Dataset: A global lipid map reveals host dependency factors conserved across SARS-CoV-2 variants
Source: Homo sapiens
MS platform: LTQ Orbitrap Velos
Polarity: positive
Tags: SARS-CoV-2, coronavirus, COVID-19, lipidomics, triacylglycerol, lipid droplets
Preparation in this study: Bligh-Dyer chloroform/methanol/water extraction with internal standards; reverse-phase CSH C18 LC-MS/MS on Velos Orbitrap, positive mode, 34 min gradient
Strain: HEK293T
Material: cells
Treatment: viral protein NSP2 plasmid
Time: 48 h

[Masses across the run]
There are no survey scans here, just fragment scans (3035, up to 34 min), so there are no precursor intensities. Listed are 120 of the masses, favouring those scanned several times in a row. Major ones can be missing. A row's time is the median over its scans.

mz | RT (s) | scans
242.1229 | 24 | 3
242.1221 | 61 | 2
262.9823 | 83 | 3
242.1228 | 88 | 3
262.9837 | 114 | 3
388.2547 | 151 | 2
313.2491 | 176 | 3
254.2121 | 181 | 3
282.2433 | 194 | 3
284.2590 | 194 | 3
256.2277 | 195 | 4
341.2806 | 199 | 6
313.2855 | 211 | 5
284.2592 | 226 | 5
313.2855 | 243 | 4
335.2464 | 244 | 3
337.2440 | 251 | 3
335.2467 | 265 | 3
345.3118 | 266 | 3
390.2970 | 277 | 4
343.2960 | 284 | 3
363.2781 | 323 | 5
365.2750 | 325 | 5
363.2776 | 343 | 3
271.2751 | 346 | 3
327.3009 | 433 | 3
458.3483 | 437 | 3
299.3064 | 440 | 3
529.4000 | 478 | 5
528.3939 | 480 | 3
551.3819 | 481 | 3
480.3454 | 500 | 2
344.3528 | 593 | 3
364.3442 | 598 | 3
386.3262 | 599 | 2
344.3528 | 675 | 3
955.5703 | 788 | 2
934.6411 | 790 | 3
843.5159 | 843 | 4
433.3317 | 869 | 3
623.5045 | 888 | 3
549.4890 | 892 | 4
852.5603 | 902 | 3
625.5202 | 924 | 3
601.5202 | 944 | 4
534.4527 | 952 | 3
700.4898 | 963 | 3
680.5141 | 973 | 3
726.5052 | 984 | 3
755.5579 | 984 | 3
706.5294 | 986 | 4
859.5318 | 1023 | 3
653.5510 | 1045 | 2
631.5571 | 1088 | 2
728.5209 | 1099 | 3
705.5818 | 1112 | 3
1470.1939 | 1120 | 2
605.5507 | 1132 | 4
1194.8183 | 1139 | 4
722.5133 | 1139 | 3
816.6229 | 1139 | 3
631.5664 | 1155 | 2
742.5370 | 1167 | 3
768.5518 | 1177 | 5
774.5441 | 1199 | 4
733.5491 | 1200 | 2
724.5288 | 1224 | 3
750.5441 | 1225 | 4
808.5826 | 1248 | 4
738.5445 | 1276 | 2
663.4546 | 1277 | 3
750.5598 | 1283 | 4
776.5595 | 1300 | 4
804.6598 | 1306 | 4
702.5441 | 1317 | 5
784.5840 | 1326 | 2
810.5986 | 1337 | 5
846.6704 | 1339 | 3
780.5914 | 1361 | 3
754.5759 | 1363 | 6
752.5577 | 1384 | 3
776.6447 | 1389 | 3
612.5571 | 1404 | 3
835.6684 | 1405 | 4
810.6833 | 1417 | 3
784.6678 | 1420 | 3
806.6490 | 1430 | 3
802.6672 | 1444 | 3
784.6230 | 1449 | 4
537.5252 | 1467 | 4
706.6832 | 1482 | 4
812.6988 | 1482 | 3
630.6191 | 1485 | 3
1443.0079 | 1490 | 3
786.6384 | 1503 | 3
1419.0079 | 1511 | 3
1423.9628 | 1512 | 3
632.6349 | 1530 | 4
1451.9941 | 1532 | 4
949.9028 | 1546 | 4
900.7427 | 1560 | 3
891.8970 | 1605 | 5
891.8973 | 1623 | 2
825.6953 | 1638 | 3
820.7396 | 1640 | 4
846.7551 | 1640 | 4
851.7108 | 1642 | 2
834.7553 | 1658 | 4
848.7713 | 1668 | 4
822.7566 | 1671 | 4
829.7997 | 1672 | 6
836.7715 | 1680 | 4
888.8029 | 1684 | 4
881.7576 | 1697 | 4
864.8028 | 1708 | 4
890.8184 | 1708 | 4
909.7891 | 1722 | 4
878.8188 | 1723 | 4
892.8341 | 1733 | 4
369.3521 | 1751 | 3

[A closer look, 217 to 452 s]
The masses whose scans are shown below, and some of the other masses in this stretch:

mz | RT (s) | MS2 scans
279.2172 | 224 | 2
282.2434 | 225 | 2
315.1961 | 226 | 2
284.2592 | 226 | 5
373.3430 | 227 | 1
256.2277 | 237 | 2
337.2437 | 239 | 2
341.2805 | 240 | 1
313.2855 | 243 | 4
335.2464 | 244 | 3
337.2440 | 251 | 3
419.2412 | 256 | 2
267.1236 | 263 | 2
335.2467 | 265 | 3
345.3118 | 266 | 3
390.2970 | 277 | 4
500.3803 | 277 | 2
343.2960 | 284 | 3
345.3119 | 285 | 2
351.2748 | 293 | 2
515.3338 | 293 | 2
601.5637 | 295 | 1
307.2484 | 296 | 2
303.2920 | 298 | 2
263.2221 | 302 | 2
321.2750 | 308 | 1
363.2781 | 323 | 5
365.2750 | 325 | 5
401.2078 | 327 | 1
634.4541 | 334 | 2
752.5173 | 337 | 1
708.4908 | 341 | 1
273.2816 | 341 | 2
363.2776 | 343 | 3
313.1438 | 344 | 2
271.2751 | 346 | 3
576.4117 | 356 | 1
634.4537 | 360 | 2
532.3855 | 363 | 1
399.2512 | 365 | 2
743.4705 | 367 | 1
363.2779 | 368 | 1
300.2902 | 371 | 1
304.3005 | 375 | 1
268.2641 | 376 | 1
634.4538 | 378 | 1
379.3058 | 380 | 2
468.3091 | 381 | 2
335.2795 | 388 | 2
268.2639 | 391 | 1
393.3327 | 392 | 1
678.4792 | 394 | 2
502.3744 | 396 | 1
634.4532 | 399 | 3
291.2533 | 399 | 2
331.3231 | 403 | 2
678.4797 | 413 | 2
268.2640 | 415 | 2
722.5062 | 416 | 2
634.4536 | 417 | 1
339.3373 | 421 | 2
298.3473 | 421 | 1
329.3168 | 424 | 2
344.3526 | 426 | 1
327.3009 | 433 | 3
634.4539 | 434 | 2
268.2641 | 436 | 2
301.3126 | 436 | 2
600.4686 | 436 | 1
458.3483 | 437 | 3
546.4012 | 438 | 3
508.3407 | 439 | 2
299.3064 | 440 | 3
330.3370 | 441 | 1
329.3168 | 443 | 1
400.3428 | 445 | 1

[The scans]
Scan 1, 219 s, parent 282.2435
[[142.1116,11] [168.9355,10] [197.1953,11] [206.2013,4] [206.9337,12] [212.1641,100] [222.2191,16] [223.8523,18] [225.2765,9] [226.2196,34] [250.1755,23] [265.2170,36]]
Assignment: Ion formula C17H32NO2+; adduct and structure open.

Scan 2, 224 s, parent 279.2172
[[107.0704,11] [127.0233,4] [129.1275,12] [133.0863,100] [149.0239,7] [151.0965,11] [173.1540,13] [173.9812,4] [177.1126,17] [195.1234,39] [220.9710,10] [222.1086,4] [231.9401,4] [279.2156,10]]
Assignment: Ion C14H31O5+, likely [M+H]+ of C14H30O5; structure open. Likely class: Organooxygen compounds.
Chance of each structure for C14H30O5 [M+H]+:
- 2-[2-[2-(2-hexoxyethoxy)ethoxy]ethoxy]ethanol, CCCCCCOCCOCCOCCOCCO (in silico), p=0.13
- 2-[2-[2-[2-(3-methylpentoxy)ethoxy]ethoxy]ethoxy]ethanol, CCC(C)CCOCCOCCOCCOCCO, p=0.06
- 2-[2-[2-[2-(4-methylpentoxy)ethoxy]ethoxy]ethoxy]ethanol, CC(C)CCCOCCOCCOCCOCCO, p=0.03
- not listed, p=0.78

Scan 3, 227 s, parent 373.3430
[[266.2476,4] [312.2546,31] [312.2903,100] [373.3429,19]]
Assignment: Ion formula probably C21H45N2O3+.

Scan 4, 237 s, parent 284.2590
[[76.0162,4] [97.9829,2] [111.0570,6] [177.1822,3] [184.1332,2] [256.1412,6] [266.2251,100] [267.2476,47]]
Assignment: Ion formula C17H34NO2+; adduct and structure open.

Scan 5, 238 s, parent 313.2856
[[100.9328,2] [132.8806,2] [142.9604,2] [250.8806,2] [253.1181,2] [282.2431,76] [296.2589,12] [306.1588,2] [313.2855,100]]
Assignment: Ion formula C18H37N2O2+; adduct and structure open.

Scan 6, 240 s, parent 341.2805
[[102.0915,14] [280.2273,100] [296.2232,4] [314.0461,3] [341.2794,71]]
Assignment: Ion formula C19H37N2O3+; adduct and structure open.

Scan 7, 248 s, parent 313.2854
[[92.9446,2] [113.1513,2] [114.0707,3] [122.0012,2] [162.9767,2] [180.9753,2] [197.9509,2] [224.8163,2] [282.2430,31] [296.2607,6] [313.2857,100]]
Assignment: Ion formula C18H37N2O2+; adduct and structure open.

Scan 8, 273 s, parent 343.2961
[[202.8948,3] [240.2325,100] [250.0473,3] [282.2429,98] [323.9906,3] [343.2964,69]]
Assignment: Ion formula C19H39N2O3+; adduct and structure open. Likely class: Carboxylic acids and derivatives.

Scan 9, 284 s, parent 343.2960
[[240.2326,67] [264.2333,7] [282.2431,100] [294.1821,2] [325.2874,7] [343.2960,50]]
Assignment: Ion formula C19H39N2O3+; adduct and structure open.

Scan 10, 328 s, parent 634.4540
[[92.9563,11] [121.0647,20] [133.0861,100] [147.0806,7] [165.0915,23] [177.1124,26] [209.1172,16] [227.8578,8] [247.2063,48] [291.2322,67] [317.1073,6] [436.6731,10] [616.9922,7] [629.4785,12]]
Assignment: Nonoxynol-9, CCCCCCCCCc1ccc(OCCOCCOCCOCCOCCOCCOCCOCCOCCO)cc1 or a close isomer (C33H60O10, [M+NH4]+). Likely class: Phenol ethers.
Chance of each structure for C33H60O10 [M+NH4]+:
- Nonoxynol-9, CCCCCCCCCc1ccc(OCCOCCOCCOCCOCCOCCOCCOCCOCCO)cc1, p=0.37
- CCC(C)CC(C)(CC)c1ccc(OCCOCCOCCOCCOCCOCCOCCOCCOCCO)cc1, p=0.06
- CCC(C)CCC(CC)c1ccc(OCCOCCOCCOCCOCCOCCOCCOCCOCCO)cc1, p=0.05
- CCCCCCC(C)(C)c1ccc(OCCOCCOCCOCCOCCOCCOCCOCCOCCO)cc1, p=0.04
- not listed, p=0.48

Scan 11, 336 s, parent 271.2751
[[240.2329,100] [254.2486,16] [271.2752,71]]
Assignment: Ion C16H35N2O+, likely [M+H]+ of C16H34N2O; structure open.
Chance of each structure for C16H34N2O [M+H]+:
- N-[3-(methylamino)propyl]dodecanamide, CCCCCCCCCCCC(=O)NCCCNC, p=0.08
- N-(3-aminopropyl)-N-methyldodecanamide, CCCCCCCCCCCC(=O)N(C)CCCN, p=0.06
- not listed, p=0.86

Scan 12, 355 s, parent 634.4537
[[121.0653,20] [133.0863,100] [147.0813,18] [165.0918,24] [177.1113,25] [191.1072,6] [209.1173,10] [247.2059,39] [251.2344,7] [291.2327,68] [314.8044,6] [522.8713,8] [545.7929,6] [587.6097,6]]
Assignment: Nonoxynol-9, CCCCCCCCCc1ccc(OCCOCCOCCOCCOCCOCCOCCOCCOCCO)cc1 or a close isomer (C33H60O10, [M+NH4]+).
Chance of each structure for C33H60O10 [M+NH4]+:
- Nonoxynol-9, CCCCCCCCCc1ccc(OCCOCCOCCOCCOCCOCCOCCOCCOCCO)cc1, p=0.37
- CCC(C)CC(C)(CC)c1ccc(OCCOCCOCCOCCOCCOCCOCCOCCOCCO)cc1, p=0.06
- CCC(C)CCC(CC)c1ccc(OCCOCCOCCOCCOCCOCCOCCOCCOCCO)cc1, p=0.05
- CCCCCCC(C)(C)c1ccc(OCCOCCOCCOCCOCCOCCOCCOCCOCCO)cc1, p=0.04
- not listed, p=0.48

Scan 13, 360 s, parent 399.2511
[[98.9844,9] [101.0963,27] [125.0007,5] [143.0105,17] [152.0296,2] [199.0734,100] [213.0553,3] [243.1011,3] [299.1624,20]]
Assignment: C18H39O7P, [M+H]+: Tri(butoxyethyl)phosphate or an isomer (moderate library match). CCCCOCCOP(=O)(OCCOCCCC)OCCOCCCC. Compound class: Organic acids and derivatives > Organic phosphoric acids and derivatives.

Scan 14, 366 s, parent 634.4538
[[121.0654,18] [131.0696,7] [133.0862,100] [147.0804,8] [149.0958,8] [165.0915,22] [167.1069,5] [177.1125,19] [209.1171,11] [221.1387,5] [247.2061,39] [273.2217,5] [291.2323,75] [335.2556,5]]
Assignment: Nonoxynol-9, CCCCCCCCCc1ccc(OCCOCCOCCOCCOCCOCCOCCOCCOCCO)cc1 or a close isomer (C33H60O10, [M+NH4]+). Likely class: Phenol ethers.
Chance of each structure for C33H60O10 [M+NH4]+:
- Nonoxynol-9, CCCCCCCCCc1ccc(OCCOCCOCCOCCOCCOCCOCCOCCOCCO)cc1, p=0.37
- CCC(C)CC(C)(CC)c1ccc(OCCOCCOCCOCCOCCOCCOCCOCCOCCO)cc1, p=0.06
- CCC(C)CCC(CC)c1ccc(OCCOCCOCCOCCOCCOCCOCCOCCOCCO)cc1, p=0.05
- CCCCCCC(C)(C)c1ccc(OCCOCCOCCOCCOCCOCCOCCOCCOCCO)cc1, p=0.04
- not listed, p=0.48

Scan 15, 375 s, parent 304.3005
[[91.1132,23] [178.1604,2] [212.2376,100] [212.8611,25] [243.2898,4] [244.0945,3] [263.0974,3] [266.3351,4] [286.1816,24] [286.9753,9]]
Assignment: Ion formula C21H38N+; adduct and structure open. Likely class: Benzene and substituted derivatives.

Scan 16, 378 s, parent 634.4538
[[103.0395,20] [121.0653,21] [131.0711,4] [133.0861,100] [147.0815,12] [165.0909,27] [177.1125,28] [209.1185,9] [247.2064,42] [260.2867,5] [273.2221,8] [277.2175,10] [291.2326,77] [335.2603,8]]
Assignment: Nonoxynol-9, CCCCCCCCCc1ccc(OCCOCCOCCOCCOCCOCCOCCOCCOCCO)cc1 or a close isomer (C33H60O10, [M+NH4]+).
Chance of each structure for C33H60O10 [M+NH4]+:
- Nonoxynol-9, CCCCCCCCCc1ccc(OCCOCCOCCOCCOCCOCCOCCOCCOCCO)cc1, p=0.37
- CCC(C)CC(C)(CC)c1ccc(OCCOCCOCCOCCOCCOCCOCCOCCOCCO)cc1, p=0.06
- CCC(C)CCC(CC)c1ccc(OCCOCCOCCOCCOCCOCCOCCOCCOCCO)cc1, p=0.05
- CCCCCCC(C)(C)c1ccc(OCCOCCOCCOCCOCCOCCOCCOCCOCCO)cc1, p=0.04
- not listed, p=0.48

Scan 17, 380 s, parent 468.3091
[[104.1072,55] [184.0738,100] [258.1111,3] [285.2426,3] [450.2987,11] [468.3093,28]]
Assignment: [M+H]+ of LPC 14:0, C22H46NO7P (rule-based lipid annotation).

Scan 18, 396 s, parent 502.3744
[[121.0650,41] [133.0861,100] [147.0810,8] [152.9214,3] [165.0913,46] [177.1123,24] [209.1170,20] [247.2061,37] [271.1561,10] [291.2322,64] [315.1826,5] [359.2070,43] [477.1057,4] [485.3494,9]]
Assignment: Ion formula C27H52NO7+; adduct and structure open. Likely class: Benzene and substituted derivatives.

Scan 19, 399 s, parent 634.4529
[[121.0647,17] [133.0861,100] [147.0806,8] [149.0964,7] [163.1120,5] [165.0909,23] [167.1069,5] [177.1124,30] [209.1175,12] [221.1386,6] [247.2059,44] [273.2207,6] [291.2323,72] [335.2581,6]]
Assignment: Nonoxynol-9, CCCCCCCCCc1ccc(OCCOCCOCCOCCOCCOCCOCCOCCOCCO)cc1 or a close isomer (C33H60O10, [M+NH4]+). Likely class: Phenol ethers.
Chance of each structure for C33H60O10 [M+NH4]+:
- Nonoxynol-9, CCCCCCCCCc1ccc(OCCOCCOCCOCCOCCOCCOCCOCCOCCO)cc1, p=0.37
- CCC(C)CC(C)(CC)c1ccc(OCCOCCOCCOCCOCCOCCOCCOCCOCCO)cc1, p=0.06
- CCC(C)CCC(CC)c1ccc(OCCOCCOCCOCCOCCOCCOCCOCCOCCO)cc1, p=0.05
- CCCCCCC(C)(C)c1ccc(OCCOCCOCCOCCOCCOCCOCCOCCOCCO)cc1, p=0.04
- not listed, p=0.48

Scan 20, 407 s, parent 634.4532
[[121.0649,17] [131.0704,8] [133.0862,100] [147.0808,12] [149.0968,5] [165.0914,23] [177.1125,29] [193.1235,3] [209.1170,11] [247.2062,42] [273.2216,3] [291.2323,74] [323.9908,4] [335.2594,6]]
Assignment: Nonoxynol-9, CCCCCCCCCc1ccc(OCCOCCOCCOCCOCCOCCOCCOCCOCCO)cc1 or a close isomer (C33H60O10, [M+NH4]+). Likely class: Phenol ethers.
Chance of each structure for C33H60O10 [M+NH4]+:
- Nonoxynol-9, CCCCCCCCCc1ccc(OCCOCCOCCOCCOCCOCCOCCOCCOCCO)cc1, p=0.38
- CCC(C)CC(C)(CC)c1ccc(OCCOCCOCCOCCOCCOCCOCCOCCOCCO)cc1, p=0.06
- CCC(C)CCC(CC)c1ccc(OCCOCCOCCOCCOCCOCCOCCOCCOCCO)cc1, p=0.05
- CCCCCCC(C)(C)c1ccc(OCCOCCOCCOCCOCCOCCOCCOCCOCCO)cc1, p=0.04
- not listed, p=0.47

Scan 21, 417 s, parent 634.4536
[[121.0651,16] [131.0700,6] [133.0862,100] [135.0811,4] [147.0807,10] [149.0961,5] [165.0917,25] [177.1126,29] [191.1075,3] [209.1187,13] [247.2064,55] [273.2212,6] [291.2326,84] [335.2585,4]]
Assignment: Nonoxynol-9, CCCCCCCCCc1ccc(OCCOCCOCCOCCOCCOCCOCCOCCOCCO)cc1 or a close isomer (C33H60O10, [M+NH4]+).
Chance of each structure for C33H60O10 [M+NH4]+:
- Nonoxynol-9, CCCCCCCCCc1ccc(OCCOCCOCCOCCOCCOCCOCCOCCOCCO)cc1, p=0.38
- CCC(C)CC(C)(CC)c1ccc(OCCOCCOCCOCCOCCOCCOCCOCCOCCO)cc1, p=0.06
- CCC(C)CCC(CC)c1ccc(OCCOCCOCCOCCOCCOCCOCCOCCOCCO)cc1, p=0.05
- CCCCCCC(C)(C)c1ccc(OCCOCCOCCOCCOCCOCCOCCOCCOCCO)cc1, p=0.04
- not listed, p=0.47

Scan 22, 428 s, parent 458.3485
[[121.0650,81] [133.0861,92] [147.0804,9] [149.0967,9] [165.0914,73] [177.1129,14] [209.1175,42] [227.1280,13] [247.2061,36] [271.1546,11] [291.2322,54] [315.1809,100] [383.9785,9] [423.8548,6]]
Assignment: Ion C25H48NO6+, likely [M+NH4]+ of C25H44O6; structure open.
Chance of each structure for C25H44O6 [M+NH4]+:
- CCCCCCC(C)(C)c1ccc(OCCOCCOCCOCCOCCO)cc1, p=0.43
- CCCCCCCCCc1ccc(OCCOCCOCCOCCOCCO)cc1, p=0.11
- CCCCCC(C)(CC)c1ccc(OCCOCCOCCOCCOCCO)cc1, p=0.04
- CCC(C)CCC(CC)c1ccc(OCCOCCOCCOCCOCCO)cc1, p=0.04
- not listed, p=0.38

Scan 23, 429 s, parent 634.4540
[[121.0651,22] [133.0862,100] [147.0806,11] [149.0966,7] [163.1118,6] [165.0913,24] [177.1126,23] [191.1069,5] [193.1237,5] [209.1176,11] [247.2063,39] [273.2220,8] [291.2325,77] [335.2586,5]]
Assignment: Nonoxynol-9, CCCCCCCCCc1ccc(OCCOCCOCCOCCOCCOCCOCCOCCOCCO)cc1 or a close isomer (C33H60O10, [M+NH4]+). Likely class: Phenol ethers.
Chance of each structure for C33H60O10 [M+NH4]+:
- Nonoxynol-9, CCCCCCCCCc1ccc(OCCOCCOCCOCCOCCOCCOCCOCCOCCO)cc1, p=0.38
- CCC(C)CC(C)(CC)c1ccc(OCCOCCOCCOCCOCCOCCOCCOCCOCCO)cc1, p=0.06
- CCC(C)CCC(CC)c1ccc(OCCOCCOCCOCCOCCOCCOCCOCCOCCO)cc1, p=0.05
- CCCCCCC(C)(C)c1ccc(OCCOCCOCCOCCOCCOCCOCCOCCOCCO)cc1, p=0.04
- not listed, p=0.47

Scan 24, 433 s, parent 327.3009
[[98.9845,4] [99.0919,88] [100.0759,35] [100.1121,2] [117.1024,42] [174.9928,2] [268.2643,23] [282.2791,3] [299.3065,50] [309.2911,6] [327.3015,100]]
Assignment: Ion C19H39N2O2+, likely [M+H]+ of C19H38N2O2; structure open.
Chance of each structure for C19H38N2O2 [M+H]+:
- CCCCCCCCCCCCCC(=O)NCCCCNC=O (in silico), p=0.07
- CCCCCCCCCCCCCC(=O)NCCCNC(C)=O (in silico), p=0.03
- CCCCCCCCCCCCCC(=O)NCCCN(C)C=O (in silico), p=0.03
- not listed, p=0.87

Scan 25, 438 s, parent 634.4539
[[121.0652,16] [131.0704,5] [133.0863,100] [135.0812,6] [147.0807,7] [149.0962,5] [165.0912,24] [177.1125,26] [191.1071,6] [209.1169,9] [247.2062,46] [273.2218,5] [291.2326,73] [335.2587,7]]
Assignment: Nonoxynol-9, CCCCCCCCCc1ccc(OCCOCCOCCOCCOCCOCCOCCOCCOCCO)cc1 or a close isomer (C33H60O10, [M+NH4]+). Likely class: Phenol ethers.
Chance of each structure for C33H60O10 [M+NH4]+:
- Nonoxynol-9, CCCCCCCCCc1ccc(OCCOCCOCCOCCOCCOCCOCCOCCOCCO)cc1, p=0.38
- CCC(C)CC(C)(CC)c1ccc(OCCOCCOCCOCCOCCOCCOCCOCCOCCO)cc1, p=0.06
- CCC(C)CCC(CC)c1ccc(OCCOCCOCCOCCOCCOCCOCCOCCOCCO)cc1, p=0.05
- CCCCCCC(C)(C)c1ccc(OCCOCCOCCOCCOCCOCCOCCOCCOCCO)cc1, p=0.04
- not listed, p=0.47

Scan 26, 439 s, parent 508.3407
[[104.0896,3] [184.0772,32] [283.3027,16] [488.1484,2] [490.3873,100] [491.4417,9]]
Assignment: Ion formula probably C25H51NO7P+. Some main peaks are unassigned, so the spectrum may be mixed.

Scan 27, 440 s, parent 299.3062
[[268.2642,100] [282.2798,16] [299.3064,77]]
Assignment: Ion C18H39N2O+, likely [M+H]+ of C18H38N2O; structure open.
Chance of each structure for C18H38N2O [M+H]+:
- N-[3-(methylamino)propyl]tetradecanamide, CCCCCCCCCCCCCC(=O)NCCCNC, p=0.44
- not listed, p=0.56

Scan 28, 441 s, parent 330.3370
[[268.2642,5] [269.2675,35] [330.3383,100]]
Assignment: Ion formula C20H44NO2+; adduct and structure open. A better scan would help confirm this.

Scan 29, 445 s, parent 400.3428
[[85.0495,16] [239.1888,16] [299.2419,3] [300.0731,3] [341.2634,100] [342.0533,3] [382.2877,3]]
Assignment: Ion formula C23H46NO4+; adduct and structure open. Some main peaks are unassigned, so the spectrum may be mixed.

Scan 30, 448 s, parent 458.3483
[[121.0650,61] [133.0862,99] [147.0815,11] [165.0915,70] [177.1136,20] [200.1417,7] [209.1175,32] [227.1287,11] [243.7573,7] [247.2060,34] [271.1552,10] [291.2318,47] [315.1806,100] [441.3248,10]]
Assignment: Ion C25H48NO6+, likely [M+NH4]+ of C25H44O6; structure open. Likely class: Benzene and substituted derivatives.
Chance of each structure for C25H44O6 [M+NH4]+:
- CCCCCCC(C)(C)c1ccc(OCCOCCOCCOCCOCCO)cc1, p=0.43
- CCCCCCCCCc1ccc(OCCOCCOCCOCCOCCO)cc1, p=0.11
- CCCCCC(C)(CC)c1ccc(OCCOCCOCCOCCOCCO)cc1, p=0.04
- CCC(C)CCC(CC)c1ccc(OCCOCCOCCOCCOCCO)cc1, p=0.04
- not listed, p=0.38

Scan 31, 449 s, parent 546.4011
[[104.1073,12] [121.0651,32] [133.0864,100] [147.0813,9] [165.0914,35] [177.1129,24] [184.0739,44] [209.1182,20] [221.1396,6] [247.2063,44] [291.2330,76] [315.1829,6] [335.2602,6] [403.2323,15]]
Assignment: Fragments with one fitting formula: 165.0914 C10H13O2+, 133.0864 C6H13O3+, 121.0651 C8H9O+, 104.1073 C5H14NO+.

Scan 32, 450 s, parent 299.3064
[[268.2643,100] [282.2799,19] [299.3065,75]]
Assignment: Ion C18H39N2O+, likely [M+H]+ of C18H38N2O; structure open.
Chance of each structure for C18H38N2O [M+H]+:
- N-[3-(methylamino)propyl]tetradecanamide, CCCCCCCCCCCCCC(=O)NCCCNC, p=0.39
- not listed, p=0.61

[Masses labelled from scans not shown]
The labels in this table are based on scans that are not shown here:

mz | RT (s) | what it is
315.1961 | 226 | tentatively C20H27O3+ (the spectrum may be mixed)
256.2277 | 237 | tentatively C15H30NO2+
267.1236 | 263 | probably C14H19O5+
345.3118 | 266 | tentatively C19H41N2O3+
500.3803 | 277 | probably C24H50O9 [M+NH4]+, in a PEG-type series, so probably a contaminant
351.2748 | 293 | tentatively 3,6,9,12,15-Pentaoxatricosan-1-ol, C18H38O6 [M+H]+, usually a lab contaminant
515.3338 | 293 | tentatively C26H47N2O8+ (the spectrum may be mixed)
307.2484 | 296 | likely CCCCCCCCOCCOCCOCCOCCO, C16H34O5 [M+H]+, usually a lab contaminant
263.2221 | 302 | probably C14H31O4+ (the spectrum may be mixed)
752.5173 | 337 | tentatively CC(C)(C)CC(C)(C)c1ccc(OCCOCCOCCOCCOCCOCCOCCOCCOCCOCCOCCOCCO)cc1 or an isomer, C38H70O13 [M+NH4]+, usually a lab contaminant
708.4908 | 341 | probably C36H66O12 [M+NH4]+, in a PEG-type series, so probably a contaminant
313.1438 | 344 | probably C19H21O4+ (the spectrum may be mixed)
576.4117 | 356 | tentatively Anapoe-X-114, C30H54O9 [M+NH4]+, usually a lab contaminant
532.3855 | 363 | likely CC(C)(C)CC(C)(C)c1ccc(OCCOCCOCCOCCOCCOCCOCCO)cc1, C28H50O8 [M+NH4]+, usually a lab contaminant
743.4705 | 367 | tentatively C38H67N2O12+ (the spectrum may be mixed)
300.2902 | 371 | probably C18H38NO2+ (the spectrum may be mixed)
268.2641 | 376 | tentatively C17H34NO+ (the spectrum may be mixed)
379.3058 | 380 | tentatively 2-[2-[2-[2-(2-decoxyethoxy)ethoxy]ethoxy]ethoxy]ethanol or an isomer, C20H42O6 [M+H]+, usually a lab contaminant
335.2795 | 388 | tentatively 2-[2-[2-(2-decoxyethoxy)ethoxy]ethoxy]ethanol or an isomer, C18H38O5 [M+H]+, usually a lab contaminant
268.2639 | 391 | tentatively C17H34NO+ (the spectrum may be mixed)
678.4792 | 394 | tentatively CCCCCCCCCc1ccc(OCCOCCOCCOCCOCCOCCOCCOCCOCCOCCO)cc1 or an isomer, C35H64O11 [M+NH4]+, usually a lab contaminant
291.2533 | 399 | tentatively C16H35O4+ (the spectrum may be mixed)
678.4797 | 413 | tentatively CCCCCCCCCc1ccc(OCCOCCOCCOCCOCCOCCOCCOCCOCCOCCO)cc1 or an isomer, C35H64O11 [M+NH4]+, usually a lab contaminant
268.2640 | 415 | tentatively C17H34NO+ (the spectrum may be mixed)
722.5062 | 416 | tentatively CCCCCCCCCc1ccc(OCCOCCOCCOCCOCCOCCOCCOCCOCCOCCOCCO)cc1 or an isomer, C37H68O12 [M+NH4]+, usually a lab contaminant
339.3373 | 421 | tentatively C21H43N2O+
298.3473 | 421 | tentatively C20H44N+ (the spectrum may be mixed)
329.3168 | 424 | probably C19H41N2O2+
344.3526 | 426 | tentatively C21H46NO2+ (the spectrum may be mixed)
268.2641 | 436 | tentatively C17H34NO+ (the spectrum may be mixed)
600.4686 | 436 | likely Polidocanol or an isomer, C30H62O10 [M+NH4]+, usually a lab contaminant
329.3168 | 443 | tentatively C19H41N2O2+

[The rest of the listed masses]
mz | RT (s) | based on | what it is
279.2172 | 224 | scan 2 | probably C14H30O5 [M+H]+
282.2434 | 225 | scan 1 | C17H32NO2+
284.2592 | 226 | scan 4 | C17H34NO2+
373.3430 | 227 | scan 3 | tentatively C21H45N2O3+
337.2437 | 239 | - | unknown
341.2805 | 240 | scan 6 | C19H37N2O3+
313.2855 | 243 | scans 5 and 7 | C18H37N2O2+
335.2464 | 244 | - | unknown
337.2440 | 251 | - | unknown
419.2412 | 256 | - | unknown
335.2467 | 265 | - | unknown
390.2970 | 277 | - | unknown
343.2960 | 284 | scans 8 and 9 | C19H39N2O3+
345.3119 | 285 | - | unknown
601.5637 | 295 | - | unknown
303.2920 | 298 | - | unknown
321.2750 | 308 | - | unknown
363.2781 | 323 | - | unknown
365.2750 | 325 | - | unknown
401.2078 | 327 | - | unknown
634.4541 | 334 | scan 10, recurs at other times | Nonoxynol-9 or an isomer, C33H60O10 [M+NH4]+, usually a lab contaminant (perhaps background, or a peak's tail)
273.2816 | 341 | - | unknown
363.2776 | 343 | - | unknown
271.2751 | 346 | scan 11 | probably C16H34N2O [M+H]+
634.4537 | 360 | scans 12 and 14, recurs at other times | Nonoxynol-9 or an isomer, C33H60O10 [M+NH4]+, usually a lab contaminant (perhaps background, or a peak's tail)
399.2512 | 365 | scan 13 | tentatively Tri(butoxyethyl)phosphate or an isomer, C18H39O7P [M+H]+, usually a lab contaminant
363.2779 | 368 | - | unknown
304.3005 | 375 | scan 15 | C21H38N+
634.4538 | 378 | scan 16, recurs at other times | Nonoxynol-9 or an isomer, C33H60O10 [M+NH4]+, usually a lab contaminant (perhaps background, or a peak's tail)
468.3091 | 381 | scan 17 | LPC 14:0, C22H46NO7P [M+H]+
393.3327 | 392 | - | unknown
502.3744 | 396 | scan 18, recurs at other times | C27H52NO7+ (perhaps background, or a peak's tail)
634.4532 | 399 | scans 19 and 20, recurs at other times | Nonoxynol-9 or an isomer, C33H60O10 [M+NH4]+, usually a lab contaminant (perhaps background, or a peak's tail)
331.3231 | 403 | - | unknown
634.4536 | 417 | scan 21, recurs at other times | Nonoxynol-9 or an isomer, C33H60O10 [M+NH4]+, usually a lab contaminant (perhaps background, or a peak's tail)
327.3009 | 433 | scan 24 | probably C19H38N2O2 [M+H]+
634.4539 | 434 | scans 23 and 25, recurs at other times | Nonoxynol-9 or an isomer, C33H60O10 [M+NH4]+, usually a lab contaminant (perhaps background, or a peak's tail)
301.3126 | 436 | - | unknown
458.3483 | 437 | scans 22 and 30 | probably C25H44O6 [M+NH4]+
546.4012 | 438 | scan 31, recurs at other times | unknown (perhaps background, or a peak's tail)
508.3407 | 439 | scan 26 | tentatively C25H51NO7P+ (the spectrum may be mixed)
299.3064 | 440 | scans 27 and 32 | probably C18H38N2O [M+H]+
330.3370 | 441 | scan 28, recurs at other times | probably C20H44NO2+ (perhaps background, or a peak's tail)
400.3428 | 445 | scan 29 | probably C23H46NO4+ (the spectrum may be mixed)